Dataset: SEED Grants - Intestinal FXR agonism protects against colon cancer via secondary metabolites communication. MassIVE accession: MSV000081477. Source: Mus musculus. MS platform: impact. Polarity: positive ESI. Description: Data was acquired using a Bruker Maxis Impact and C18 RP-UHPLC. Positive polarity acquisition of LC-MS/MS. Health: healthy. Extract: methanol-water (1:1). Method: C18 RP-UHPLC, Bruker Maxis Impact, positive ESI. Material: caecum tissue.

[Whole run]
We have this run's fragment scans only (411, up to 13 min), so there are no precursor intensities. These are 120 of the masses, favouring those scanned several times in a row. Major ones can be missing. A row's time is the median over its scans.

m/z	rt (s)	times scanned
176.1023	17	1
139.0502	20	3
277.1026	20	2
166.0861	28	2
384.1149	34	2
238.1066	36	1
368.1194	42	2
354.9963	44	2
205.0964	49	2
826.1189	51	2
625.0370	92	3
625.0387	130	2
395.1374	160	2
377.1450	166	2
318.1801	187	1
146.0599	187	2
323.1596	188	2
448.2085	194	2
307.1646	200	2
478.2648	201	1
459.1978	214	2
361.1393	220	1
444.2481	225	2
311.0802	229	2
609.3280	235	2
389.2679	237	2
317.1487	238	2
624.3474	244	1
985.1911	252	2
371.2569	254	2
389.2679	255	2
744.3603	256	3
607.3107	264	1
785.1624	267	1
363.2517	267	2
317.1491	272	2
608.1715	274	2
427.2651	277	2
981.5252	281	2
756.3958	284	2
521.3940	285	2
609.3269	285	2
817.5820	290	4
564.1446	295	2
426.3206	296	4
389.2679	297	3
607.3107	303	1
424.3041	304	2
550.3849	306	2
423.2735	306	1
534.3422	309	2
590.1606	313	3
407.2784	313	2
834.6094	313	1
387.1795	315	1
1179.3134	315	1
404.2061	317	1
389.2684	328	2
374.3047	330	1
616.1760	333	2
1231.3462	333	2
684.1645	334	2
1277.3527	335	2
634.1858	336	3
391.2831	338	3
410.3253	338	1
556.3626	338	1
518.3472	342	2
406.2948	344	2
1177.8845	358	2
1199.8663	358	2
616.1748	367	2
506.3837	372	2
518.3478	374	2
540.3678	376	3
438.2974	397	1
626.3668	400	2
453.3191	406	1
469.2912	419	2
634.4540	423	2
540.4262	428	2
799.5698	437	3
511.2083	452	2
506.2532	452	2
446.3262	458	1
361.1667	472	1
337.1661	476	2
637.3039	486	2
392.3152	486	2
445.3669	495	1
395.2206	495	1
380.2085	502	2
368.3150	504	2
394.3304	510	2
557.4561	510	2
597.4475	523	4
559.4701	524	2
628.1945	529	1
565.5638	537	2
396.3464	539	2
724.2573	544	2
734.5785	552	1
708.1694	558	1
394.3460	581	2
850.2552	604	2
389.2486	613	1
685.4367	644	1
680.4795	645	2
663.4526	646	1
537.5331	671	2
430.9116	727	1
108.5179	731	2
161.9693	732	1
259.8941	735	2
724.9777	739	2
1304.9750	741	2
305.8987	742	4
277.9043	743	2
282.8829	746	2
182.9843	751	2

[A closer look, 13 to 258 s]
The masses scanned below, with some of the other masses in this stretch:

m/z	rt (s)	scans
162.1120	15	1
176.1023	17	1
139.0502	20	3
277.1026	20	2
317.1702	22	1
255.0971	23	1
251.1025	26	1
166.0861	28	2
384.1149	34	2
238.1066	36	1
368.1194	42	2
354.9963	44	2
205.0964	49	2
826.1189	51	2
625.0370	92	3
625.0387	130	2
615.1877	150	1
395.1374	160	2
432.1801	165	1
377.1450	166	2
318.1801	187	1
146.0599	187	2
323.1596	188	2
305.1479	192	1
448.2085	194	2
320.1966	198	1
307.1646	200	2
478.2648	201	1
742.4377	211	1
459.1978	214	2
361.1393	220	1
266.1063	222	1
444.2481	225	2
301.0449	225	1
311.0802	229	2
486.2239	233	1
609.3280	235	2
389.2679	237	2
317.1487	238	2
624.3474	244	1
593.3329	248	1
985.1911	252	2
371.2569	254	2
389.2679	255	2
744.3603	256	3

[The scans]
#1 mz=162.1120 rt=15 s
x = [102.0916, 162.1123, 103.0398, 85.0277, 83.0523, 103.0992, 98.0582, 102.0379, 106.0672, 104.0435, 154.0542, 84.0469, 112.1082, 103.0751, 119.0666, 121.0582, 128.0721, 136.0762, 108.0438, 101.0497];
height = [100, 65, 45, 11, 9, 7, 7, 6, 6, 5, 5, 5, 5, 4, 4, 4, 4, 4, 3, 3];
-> Ion formula C7H16NO3+; adduct and structure open. Estimated probability 0.98. Likely class: Organonitrogen compounds. A better scan would help confirm this.
Assigned peaks: 85.0277 C4H5O2+; 102.0916 C5H12NO+; 103.0751 C5H11O2+; 162.1123 C7H16NO3+ (precursor)

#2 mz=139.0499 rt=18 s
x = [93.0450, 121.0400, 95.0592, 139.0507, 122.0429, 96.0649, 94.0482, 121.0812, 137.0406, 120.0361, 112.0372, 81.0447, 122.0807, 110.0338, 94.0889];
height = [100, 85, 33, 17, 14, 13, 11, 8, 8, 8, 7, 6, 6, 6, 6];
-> [M+H]+ of C6H6N2O2, probably Urocanic acid, O=C(O)C=Cc1cnc[nH]1. Estimated probability 0.80. Likely class: Azoles.
Chance of each structure for C6H6N2O2 [M+H]+: Urocanic acid, O=C(O)C=Cc1cnc[nH]1 0.80; 2-(1H-pyrimidin-6-ylidene)acetic acid, O=C(O)C=C1C=CN=CN1 0.06; not listed 0.14
Assigned peaks: 81.0447 C4H5N2+; 93.0450 C5H5N2+; 95.0592 C5H7N2+; 121.0400 C6H5N2O+; 139.0507 C6H7N2O2+ (precursor)

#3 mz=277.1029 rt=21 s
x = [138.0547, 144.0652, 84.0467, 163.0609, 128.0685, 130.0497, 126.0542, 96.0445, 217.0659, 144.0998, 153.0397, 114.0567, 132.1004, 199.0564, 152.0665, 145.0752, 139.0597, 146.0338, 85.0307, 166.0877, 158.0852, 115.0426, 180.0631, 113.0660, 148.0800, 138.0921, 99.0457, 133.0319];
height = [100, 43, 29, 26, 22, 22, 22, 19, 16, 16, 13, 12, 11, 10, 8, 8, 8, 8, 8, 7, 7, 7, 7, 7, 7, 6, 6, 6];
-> [M+H]+ of C10H16N2O7; a weak lead is .gamma.-Glutamyl-L-glutamic Acid, NC(CCC(=O)NC(CCC(=O)O)C(=O)O)C(=O)O or something close to it. A better scan would help confirm this. Estimated probability 0.63.
Chance of each structure for C10H16N2O7 [M+H]+: .gamma.-Glutamyl-L-glutamic Acid, NC(CCC(=O)NC(CCC(=O)O)C(=O)O)C(=O)O 0.08; Glu-glu, NC(CCC(=O)O)C(=O)NC(CCC(=O)O)C(=O)O 0.04; not listed 0.88
Assigned peaks: 96.0445 C5H6NO+; 126.0542 C6H8NO2+; 130.0497 C5H8NO3+; 138.0547 C7H8NO2+; 144.0652 C6H10NO3+; 145.0752 C9H9N2+; 153.0397 C4H9O6+; 199.0564 C4H11N2O7+

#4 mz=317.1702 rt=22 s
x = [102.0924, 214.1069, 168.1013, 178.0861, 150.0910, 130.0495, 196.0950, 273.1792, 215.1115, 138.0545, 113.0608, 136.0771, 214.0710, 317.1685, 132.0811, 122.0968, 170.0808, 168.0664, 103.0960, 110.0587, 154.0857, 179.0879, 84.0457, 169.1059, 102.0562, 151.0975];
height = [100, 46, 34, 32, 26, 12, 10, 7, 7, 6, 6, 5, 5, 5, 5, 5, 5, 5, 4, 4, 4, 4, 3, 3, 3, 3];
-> Small ions: 150.0910 C9H12NO+, 138.0545 C7H8NO2+, 130.0495 C5H8NO3+.

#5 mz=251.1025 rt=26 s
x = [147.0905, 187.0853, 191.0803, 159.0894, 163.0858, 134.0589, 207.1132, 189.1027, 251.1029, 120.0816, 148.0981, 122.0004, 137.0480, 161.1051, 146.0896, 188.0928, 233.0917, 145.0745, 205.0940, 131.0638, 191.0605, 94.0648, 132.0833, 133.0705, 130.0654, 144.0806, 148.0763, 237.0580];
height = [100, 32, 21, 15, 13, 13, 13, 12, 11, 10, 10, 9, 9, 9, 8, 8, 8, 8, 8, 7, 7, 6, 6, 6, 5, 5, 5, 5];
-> Losses from the precursor: CO2 to 207.1132. Small ions: 144.0806 C10H10N+, 130.0654 C9H8N+, 94.0648 C6H8N+.

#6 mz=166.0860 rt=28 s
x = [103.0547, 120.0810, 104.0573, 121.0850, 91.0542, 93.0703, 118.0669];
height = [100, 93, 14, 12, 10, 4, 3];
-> [M+H]+ of C9H11NO2; best candidate, uncertain: Phenylalanine, NC(Cc1ccccc1)C(=O)O. Estimated probability 0.67.
Chance of each structure for C9H11NO2 [M+H]+: Phenylalanine, NC(Cc1ccccc1)C(=O)O 0.67; not listed 0.33
Assigned peaks: 91.0542 C7H7+; 103.0547 C8H7+; 120.0810 C8H10N+

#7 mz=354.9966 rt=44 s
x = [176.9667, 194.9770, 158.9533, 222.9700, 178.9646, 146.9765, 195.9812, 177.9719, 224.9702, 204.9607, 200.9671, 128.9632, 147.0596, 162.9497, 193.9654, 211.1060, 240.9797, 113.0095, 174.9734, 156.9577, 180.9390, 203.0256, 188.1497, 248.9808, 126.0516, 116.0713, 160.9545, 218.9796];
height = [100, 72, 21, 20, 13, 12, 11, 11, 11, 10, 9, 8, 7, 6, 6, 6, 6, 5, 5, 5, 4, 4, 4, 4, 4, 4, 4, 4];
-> Likely inorganic or metal-containing ion. Estimated probability 0.65.

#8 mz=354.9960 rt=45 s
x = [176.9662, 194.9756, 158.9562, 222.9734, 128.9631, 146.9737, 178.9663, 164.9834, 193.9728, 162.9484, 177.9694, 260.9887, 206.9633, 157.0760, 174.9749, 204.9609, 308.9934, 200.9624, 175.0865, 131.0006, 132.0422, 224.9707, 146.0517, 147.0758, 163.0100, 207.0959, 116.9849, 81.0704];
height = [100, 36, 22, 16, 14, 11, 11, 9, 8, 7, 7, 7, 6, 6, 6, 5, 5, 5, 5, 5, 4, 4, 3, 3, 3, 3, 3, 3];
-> Likely inorganic or metal-containing ion. Estimated probability 0.65.

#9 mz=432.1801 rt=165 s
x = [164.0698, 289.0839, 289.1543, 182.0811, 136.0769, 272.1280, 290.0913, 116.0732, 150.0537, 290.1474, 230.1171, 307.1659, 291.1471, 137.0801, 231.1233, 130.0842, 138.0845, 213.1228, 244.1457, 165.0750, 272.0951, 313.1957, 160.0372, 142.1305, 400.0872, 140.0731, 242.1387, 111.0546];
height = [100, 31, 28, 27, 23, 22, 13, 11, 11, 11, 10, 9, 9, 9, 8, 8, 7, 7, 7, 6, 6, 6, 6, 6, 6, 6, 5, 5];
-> Small ions: 111.0546 C5H7N2O+.

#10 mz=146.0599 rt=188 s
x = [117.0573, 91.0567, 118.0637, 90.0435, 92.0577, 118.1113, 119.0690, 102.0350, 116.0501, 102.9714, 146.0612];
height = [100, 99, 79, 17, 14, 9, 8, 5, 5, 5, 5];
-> Ion formula C9H8NO+; adduct and structure open. A better scan would help confirm this.

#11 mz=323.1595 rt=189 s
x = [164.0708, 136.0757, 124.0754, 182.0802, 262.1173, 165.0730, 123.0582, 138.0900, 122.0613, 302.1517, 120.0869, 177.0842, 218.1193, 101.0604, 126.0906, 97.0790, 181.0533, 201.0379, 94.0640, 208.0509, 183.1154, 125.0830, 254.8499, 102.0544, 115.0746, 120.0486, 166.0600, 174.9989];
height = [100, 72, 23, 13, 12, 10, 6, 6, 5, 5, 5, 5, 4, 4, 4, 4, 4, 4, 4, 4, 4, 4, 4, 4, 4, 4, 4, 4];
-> Likely formula C16H22N2O5 ([M+H]+, ion C16H23N2O5+). A better scan would help confirm this. Estimated probability 0.70.
Assigned peaks: 94.0640 C6H8N+; 101.0604 C5H9O2+; 124.0754 C7H10NO+; 126.0906 C7H12NO+; 136.0757 C8H10NO+; 164.0708 C9H10NO2+; 182.0802 C9H12NO3+

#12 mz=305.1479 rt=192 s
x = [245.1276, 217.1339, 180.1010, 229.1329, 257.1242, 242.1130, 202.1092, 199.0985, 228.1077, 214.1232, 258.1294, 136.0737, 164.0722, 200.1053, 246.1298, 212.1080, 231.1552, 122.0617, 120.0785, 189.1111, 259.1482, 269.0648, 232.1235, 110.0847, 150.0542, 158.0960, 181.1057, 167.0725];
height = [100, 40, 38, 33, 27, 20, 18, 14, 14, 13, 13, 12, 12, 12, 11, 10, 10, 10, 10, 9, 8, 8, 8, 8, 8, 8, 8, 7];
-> Losses from the precursor: C2H4O2 to 245.1276. Small ions: 158.0960 C11H12N+. Ranked ion formulas (unconfirmed): C16H21N2O4+, score 0.49.

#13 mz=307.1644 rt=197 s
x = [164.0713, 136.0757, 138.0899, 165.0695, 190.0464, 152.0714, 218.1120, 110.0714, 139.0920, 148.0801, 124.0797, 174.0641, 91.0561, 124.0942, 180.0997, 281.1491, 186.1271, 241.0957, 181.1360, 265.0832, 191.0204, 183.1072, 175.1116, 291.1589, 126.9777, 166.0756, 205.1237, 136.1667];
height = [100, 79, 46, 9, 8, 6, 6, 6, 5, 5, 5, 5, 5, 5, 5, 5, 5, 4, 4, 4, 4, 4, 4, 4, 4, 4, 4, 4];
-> Tentative composition C16H23N2O4+. A better scan would help confirm this. Estimated probability 0.73.
Assigned peaks: 136.0757 C8H10NO+; 164.0713 C9H10NO2+; 165.0695 C13H9+; 175.1116 C12H15O+; 186.1271 C13H16N+; 241.0957 C14H13N2O2+; 281.1491 C14H21N2O4+

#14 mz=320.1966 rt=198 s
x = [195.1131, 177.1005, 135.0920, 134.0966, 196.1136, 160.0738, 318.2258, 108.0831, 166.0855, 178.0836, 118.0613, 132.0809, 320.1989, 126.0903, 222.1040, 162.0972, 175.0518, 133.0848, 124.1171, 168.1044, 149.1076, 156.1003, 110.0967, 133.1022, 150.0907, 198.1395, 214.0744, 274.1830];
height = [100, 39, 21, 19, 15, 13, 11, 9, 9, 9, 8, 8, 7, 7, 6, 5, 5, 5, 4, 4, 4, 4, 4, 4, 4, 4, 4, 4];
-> Small ions: 135.0920 C8H11N2+, 134.0966 C9H12N+, 132.0809 C9H10N+.

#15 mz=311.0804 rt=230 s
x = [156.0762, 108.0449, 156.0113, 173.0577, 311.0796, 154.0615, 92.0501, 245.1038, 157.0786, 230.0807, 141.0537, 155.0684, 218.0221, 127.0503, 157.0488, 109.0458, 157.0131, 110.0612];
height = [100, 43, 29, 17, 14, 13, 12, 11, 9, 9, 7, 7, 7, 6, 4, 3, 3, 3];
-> [M+H]+ of C12H14N4O4S, probably Sulfadimethoxine, COc1cc(NS(=O)(=O)c2ccc(N)cc2)nc(OC)n1. Estimated probability 0.78. Likely class: Benzene and substituted derivatives.
Chance of each structure for C12H14N4O4S [M+H]+: Sulfadimethoxine, COc1cc(NS(=O)(=O)c2ccc(N)cc2)nc(OC)n1 0.78; sulphamoprine, COc1cc(OC)nc(NS(=O)(=O)c2ccc(N)cc2)n1 0.09; Sulfadoxine, COc1ncnc(NS(=O)(=O)c2ccc(N)cc2)c1OC 0.05; not listed 0.08
Assigned peaks: 92.0501 C6H6N+ from *c1ccc(N)cc1; 108.0449 C6H6NO+; 127.0503 C5H7N2O2+; 141.0537 C7H9O3+; 154.0615 C6H8N3O2+ from *Nc1cc(OC)nc(OC)n1; 156.0113 C6H6NO2S+ from *S(=O)(=O)c1ccc(N)cc1; 156.0762 C6H10N3O2+ from *Nc1cc(OC)nc(OC)n1; 173.0577 C9H7N3O+•; 218.0221 C6H8N3O4S+ from *S(=O)(=O)Nc1cc(OC)nc(OC)n1; 245.1038 C12H13N4O2+; 311.0796 C12H15N4O4S+ (precursor)

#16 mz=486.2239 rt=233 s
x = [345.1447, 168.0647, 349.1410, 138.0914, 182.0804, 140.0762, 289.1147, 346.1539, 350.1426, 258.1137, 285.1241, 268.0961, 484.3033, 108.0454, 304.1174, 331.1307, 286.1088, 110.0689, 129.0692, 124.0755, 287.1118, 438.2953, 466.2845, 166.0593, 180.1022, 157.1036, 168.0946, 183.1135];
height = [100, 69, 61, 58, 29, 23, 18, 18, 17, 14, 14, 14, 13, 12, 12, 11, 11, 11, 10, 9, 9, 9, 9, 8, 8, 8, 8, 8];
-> Small ions: 138.0914 C8H12NO+, 129.0692 C10H9+, 124.0755 C7H10NO+.

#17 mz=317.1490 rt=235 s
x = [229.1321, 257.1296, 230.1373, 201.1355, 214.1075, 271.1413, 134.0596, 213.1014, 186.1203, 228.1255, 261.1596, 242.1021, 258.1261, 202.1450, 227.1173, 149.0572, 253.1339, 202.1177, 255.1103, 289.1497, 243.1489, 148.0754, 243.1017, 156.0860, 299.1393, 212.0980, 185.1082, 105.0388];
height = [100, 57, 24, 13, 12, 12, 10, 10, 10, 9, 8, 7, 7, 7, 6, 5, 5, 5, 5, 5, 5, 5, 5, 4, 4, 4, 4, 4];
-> Likely formula C17H20N2O4 ([M+H]+, ion C17H21N2O4+).

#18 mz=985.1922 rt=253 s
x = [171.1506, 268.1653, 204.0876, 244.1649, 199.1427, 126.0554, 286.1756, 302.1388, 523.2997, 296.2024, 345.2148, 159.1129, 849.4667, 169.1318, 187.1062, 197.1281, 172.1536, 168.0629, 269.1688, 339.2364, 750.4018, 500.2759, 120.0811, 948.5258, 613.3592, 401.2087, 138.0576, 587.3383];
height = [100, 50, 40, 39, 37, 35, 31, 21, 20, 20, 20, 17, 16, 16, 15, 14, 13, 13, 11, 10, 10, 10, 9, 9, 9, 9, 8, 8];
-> Small ions: 159.1129 C7H15N2O2+, 126.0554 C6H8NO2+, 120.0811 C8H10N+.

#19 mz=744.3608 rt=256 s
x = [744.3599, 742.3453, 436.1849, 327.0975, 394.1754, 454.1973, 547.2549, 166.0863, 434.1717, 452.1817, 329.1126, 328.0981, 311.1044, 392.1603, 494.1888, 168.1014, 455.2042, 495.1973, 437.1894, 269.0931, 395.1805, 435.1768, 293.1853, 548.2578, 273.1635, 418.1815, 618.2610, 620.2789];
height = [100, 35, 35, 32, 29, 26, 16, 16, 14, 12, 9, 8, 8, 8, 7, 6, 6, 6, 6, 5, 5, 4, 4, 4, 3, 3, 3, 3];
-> Small ions: 166.0863 C9H12NO2+.

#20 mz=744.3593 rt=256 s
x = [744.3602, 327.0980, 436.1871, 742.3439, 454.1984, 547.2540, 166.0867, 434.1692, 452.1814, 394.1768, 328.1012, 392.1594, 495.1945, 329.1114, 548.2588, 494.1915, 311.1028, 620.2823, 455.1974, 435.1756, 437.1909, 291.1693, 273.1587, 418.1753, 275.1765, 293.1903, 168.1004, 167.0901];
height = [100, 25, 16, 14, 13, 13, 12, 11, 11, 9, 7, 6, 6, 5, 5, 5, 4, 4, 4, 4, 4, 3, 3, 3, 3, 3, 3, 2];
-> Unknown.

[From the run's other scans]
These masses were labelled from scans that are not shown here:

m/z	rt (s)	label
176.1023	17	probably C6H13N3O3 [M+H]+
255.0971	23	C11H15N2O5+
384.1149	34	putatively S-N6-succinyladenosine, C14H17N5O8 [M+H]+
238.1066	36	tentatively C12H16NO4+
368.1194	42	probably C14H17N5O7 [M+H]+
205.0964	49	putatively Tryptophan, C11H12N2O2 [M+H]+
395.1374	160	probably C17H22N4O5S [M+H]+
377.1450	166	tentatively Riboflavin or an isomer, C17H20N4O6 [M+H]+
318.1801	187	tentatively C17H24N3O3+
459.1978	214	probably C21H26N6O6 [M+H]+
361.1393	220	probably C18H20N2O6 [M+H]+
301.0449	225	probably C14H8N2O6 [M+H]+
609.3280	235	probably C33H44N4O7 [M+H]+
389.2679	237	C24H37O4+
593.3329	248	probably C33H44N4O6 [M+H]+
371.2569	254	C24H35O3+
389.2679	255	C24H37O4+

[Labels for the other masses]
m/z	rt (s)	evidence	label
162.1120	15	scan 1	probably C7H16NO3+
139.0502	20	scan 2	likely Urocanic acid, C6H6N2O2 [M+H]+
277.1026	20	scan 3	tentatively .gamma.-Glutamyl-L-glutamic Acid or an isomer, C10H16N2O7 [M+H]+
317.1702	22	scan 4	unknown
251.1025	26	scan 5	unknown
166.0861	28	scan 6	tentatively Phenylalanine, C9H11NO2 [M+H]+
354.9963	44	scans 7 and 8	probably an inorganic or metal-containing ion
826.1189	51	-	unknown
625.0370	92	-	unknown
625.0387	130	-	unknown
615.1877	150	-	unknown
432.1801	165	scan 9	unknown
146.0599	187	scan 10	probably C9H8NO+
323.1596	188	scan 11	probably C16H22N2O5 [M+H]+
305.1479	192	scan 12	unknown
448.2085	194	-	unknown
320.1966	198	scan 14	unknown
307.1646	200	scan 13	tentatively C16H23N2O4+
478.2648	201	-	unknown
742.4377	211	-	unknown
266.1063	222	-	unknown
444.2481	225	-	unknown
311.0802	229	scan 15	likely Sulfadimethoxine, C12H14N4O4S [M+H]+, often an added standard
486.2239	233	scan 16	unknown
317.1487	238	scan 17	probably C17H20N2O4 [M+H]+
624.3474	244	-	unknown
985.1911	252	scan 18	unknown
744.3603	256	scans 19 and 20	unknown